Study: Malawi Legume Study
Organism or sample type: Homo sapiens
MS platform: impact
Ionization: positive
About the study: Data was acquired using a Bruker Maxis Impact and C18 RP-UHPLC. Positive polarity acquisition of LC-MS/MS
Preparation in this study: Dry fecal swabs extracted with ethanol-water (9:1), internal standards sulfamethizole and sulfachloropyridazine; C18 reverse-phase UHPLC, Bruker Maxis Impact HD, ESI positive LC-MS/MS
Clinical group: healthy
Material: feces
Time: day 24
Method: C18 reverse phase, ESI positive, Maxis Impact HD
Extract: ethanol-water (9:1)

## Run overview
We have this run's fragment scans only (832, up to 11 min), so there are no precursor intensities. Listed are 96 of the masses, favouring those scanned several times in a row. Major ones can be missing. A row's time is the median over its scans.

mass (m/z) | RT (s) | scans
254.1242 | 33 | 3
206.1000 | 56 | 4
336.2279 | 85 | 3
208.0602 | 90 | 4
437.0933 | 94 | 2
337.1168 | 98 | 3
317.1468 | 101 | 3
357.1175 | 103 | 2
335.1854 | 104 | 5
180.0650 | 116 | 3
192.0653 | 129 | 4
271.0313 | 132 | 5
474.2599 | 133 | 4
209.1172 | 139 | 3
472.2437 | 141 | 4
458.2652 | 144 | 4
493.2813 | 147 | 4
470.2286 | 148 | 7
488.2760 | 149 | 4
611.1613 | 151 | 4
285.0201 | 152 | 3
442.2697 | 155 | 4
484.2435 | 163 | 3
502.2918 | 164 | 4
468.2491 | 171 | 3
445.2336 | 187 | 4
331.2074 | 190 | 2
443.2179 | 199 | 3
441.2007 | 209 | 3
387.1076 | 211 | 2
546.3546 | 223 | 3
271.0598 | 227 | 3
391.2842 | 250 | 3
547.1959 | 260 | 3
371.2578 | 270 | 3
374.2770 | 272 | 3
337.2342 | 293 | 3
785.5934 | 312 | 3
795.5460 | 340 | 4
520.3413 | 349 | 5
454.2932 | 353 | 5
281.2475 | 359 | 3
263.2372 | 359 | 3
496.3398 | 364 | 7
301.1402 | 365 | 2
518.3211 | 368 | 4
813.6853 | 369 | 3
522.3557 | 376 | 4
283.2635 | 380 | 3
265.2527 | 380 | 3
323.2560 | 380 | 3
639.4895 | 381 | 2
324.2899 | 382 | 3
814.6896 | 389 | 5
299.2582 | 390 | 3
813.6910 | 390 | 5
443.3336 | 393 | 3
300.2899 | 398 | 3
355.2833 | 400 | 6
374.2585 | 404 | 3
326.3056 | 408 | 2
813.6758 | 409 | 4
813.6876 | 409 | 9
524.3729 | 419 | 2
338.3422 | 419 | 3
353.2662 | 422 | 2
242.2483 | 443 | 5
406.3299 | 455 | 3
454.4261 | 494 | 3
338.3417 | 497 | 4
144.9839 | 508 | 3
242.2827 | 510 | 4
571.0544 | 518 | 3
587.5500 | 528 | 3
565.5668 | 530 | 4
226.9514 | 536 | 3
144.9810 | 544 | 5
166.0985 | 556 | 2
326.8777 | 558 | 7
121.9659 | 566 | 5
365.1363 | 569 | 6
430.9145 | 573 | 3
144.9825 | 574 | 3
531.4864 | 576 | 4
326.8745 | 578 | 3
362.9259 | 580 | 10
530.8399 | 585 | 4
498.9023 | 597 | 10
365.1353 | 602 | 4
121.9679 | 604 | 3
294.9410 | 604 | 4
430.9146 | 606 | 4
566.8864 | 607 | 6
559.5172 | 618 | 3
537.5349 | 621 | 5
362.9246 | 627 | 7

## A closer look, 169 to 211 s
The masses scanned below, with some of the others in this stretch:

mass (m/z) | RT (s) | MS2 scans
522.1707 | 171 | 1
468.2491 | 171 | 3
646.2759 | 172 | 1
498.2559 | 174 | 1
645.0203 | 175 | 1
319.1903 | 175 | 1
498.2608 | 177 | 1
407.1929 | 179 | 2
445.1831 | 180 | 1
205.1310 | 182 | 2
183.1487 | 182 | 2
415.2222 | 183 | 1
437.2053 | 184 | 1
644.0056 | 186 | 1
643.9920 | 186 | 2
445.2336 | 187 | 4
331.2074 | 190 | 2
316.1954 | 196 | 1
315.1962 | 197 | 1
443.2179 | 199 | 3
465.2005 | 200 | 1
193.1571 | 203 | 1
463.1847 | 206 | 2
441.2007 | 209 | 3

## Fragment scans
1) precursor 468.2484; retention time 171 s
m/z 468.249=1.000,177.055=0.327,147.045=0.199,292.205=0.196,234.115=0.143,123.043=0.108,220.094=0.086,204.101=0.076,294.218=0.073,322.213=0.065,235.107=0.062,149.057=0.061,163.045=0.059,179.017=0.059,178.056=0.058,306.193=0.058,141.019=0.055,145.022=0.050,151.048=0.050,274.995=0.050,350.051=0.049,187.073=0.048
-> [M+H]+ of C26H33N3O5; a weak lead is COc1cc(C=CC(=O)NCCCNCCCCNC(=O)C=Cc2ccc(O)cc2)ccc1O or something close to it.
Peak assignments: 141.019: C6H5O4+; 147.045: C9H7O2+; 149.057: C4H9N2O4+; 177.055: C10H9O3+; 204.101: C12H14NO2+; 220.094: C7H14N3O5+; 235.107: C12H15N2O3+; 292.205: C21H26N+; 294.218: C16H28N3O2+; 322.213: C17H28N3O3+; 468.249: C26H34N3O5+ precursor
Possible structures for C26H33N3O5 [M+H]+ (probability): 18% COc1cc(C=CC(=O)NCCCNCCCCNC(=O)C=Cc2ccc(O)cc2)ccc1O; 11% COc1cc(C=CC(=O)NCCCCNCCCNC(=O)C=Cc2ccc(O)cc2)ccc1O; 10% COc1cc(C=CC(=O)N(CCCN)CCCCNC(=O)C=Cc2ccc(O)cc2)ccc1O; 9% COc1cc(C=CC(=O)N(CCCCN)CCCNC(=O)C=Cc2ccc(O)cc2)ccc1O; 6% COc1cc(C=CC(=O)NCCCN(CCCCN)C(=O)C=Cc2ccc(O)cc2)ccc1O; 46% none of these

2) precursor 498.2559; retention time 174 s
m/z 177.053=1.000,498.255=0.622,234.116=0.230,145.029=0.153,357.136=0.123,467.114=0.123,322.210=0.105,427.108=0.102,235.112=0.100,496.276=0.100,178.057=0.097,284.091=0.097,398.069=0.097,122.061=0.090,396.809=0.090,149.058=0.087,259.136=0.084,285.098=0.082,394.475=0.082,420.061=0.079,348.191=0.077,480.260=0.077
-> Fragments with one fitting formula: 122.061 C7H8NO+. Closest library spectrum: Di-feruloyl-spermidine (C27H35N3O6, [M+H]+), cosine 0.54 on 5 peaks; too weak to name it.

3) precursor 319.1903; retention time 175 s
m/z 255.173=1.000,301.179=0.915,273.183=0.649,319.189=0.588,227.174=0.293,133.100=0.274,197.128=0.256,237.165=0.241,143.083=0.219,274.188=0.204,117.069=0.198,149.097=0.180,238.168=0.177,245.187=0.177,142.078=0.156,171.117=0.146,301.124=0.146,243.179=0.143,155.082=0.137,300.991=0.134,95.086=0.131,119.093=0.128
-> C19H27O4+; most likely C19H26O4 as [M+H]+. No structure assigned.
Peak assignments: 95.086: C7H11+; 117.069: C9H9+; 149.097: C10H13O+; 171.117: C13H15+; 237.165: C18H21+; 255.173: C18H23O+; 273.183: C18H25O2+; 301.179: C19H25O3+; 319.189: C19H27O4+ precursor

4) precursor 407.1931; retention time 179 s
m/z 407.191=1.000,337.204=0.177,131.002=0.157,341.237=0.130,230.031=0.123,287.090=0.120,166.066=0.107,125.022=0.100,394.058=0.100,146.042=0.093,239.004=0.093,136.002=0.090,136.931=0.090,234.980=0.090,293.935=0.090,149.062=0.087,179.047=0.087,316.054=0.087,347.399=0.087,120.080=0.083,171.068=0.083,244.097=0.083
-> Ion formula probably C22H28N2NaO4+. Another ion of the same compound would help confirm this.

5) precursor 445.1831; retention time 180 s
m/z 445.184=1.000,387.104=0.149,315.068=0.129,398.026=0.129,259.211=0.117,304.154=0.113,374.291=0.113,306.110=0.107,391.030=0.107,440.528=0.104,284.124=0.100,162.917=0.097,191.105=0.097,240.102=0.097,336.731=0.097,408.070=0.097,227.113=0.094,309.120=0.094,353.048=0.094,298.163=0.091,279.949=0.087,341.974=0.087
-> Ion formula probably C22H30NaO8+. Another ion of the same compound would help confirm this.

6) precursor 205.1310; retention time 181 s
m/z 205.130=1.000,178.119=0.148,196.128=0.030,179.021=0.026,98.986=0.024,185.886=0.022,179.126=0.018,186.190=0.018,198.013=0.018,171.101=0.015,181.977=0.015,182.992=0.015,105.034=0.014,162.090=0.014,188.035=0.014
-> Composition C10H18N2NaO+; not identified further. A better scan would help confirm this.

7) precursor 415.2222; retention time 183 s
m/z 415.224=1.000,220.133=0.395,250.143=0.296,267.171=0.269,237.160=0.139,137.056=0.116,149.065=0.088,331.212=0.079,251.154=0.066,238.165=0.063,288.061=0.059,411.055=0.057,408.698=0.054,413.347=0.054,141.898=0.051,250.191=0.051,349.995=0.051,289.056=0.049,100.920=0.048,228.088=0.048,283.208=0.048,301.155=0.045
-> C23H31N2O5+; most likely C23H30N2O5 as [M+H]+. No structure assigned. Likely class: Phenols. A better scan would help confirm this.
Peak assignments: 137.056: C3H9N2O4+; 220.133: C13H18NO2+; 228.088: C10H14NO5+; 237.160: C13H21N2O2+; 250.143: C14H20NO3+; 251.154: C17H19N2+; 267.171: C14H23N2O3+; 301.155: C17H21N2O3+; 415.224: C23H31N2O5+ precursor
Possible structures for C23H30N2O5 [M+H]+ (probability): 18% COc1cc(CCC(=O)NCCCCNC(=O)CCc2ccc(O)cc2)ccc1O (in silico); 82% none of these

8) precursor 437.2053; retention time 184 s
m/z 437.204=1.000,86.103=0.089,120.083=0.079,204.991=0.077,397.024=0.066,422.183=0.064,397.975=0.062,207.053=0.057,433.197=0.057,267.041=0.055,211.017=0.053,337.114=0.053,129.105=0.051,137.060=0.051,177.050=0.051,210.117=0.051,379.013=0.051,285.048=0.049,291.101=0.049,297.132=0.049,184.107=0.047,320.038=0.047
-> Elutes with scan 7, and the two masses fit one molecule, C23H30N2O5, as [M+H]+ there and [M+Na]+ here. So this ion is probably C23H30N2NaO5+.

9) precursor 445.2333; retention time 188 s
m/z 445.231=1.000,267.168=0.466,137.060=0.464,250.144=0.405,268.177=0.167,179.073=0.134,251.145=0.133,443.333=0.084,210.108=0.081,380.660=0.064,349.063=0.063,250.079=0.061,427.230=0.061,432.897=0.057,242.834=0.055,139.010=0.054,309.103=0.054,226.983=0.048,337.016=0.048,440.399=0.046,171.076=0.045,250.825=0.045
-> C24H33N2O6+; most likely C24H32N2O6 as [M+H]+. No structure assigned.
Peak assignments: 137.060: C8H9O2+; 171.076: C7H11N2O3+; 250.144: C14H20NO3+; 251.145: C18H19O+; 268.177: C11H26NO6+; 445.231: C24H33N2O6+ precursor
Possible structures for C24H32N2O6 [M+H]+ (probability): 39% JBIR-94, COc1cc(CCC(=O)NCCCCNC(=O)CCc2ccc(O)c(OC)c2)ccc1O; 61% none of these

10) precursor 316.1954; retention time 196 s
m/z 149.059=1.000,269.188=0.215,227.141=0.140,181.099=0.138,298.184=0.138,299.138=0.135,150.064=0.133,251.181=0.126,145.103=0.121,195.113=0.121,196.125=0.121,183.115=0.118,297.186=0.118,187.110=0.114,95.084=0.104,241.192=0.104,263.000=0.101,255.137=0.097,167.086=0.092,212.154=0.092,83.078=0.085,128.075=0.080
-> Mass differences fit H2O to 298.184.

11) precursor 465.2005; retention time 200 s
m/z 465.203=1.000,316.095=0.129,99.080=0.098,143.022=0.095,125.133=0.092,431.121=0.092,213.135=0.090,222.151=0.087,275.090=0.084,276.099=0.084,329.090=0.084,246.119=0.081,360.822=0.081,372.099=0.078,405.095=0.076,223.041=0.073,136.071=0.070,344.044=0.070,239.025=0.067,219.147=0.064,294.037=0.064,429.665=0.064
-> Composition C24H30N2NaO6+; not identified further. Another ion of the same compound would help confirm this.

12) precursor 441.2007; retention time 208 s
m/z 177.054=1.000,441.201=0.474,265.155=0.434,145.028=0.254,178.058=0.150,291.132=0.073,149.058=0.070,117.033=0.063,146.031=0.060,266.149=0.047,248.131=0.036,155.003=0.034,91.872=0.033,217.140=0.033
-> Tentative: Diferuloyl putrescine (C24H28N2O6, [M+H]+), COc1cc(C=CC(=O)NCCCCNC(=O)C=Cc2ccc(O)c(OC)c2)ccc1O, or a close isomer. Class: Phenols.
Peak assignments: 117.033: C8H5O+; 145.028: C9H5O2+; 177.054: C10H9O3+; 265.155: C14H21N2O3+; 441.201: C24H29N2O6+ precursor

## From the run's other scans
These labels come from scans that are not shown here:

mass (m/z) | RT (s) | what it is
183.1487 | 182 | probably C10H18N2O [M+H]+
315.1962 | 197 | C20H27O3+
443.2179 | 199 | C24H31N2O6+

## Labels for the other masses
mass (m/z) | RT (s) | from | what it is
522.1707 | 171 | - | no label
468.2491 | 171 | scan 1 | tentatively COc1cc(C=CC(=O)NCCCNCCCCNC(=O)C=Cc2ccc(O)cc2)ccc1O or an isomer, C26H33N3O5 [M+H]+
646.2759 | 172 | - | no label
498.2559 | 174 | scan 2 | no label
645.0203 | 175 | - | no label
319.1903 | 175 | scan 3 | probably C19H26O4 [M+H]+
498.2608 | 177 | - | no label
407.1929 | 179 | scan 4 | tentatively C22H28N2NaO4+
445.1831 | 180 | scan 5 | tentatively C22H30NaO8+
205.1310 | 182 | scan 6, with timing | probably [M+Na]+ of the molecule that gives 183.1487 (C10H18N2O)
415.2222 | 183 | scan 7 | probably C23H30N2O5 [M+H]+
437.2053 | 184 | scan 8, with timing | probably [M+Na]+ of the molecule that gives 415.2222 (C23H30N2O5)
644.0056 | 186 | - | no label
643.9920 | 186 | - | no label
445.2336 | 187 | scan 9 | probably C24H32N2O6 [M+H]+
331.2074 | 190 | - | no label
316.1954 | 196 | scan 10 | no label
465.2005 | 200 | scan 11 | probably C24H30N2NaO6+
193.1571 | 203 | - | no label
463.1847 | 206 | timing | probably [M+Na]+ of the molecule that gives 441.2007 (tentatively Diferuloyl putrescine or an isomer)
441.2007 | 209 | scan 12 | tentatively Diferuloyl putrescine or an isomer, C24H28N2O6 [M+H]+

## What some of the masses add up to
- At 182 s, 2 masses probably come from one molecule, C10H18N2O: 183.1487 [M+H]+ and 205.1310 [M+Na]+.
- At 183 s, 2 masses probably come from one molecule, C23H30N2O5: 415.2222 [M+H]+ and 437.2053 [M+Na]+.
- At 209 s, 2 masses probably come from one molecule, tentatively Diferuloyl putrescine or an isomer (C24H28N2O6): 441.2007 [M+H]+ and 463.1847 [M+Na]+.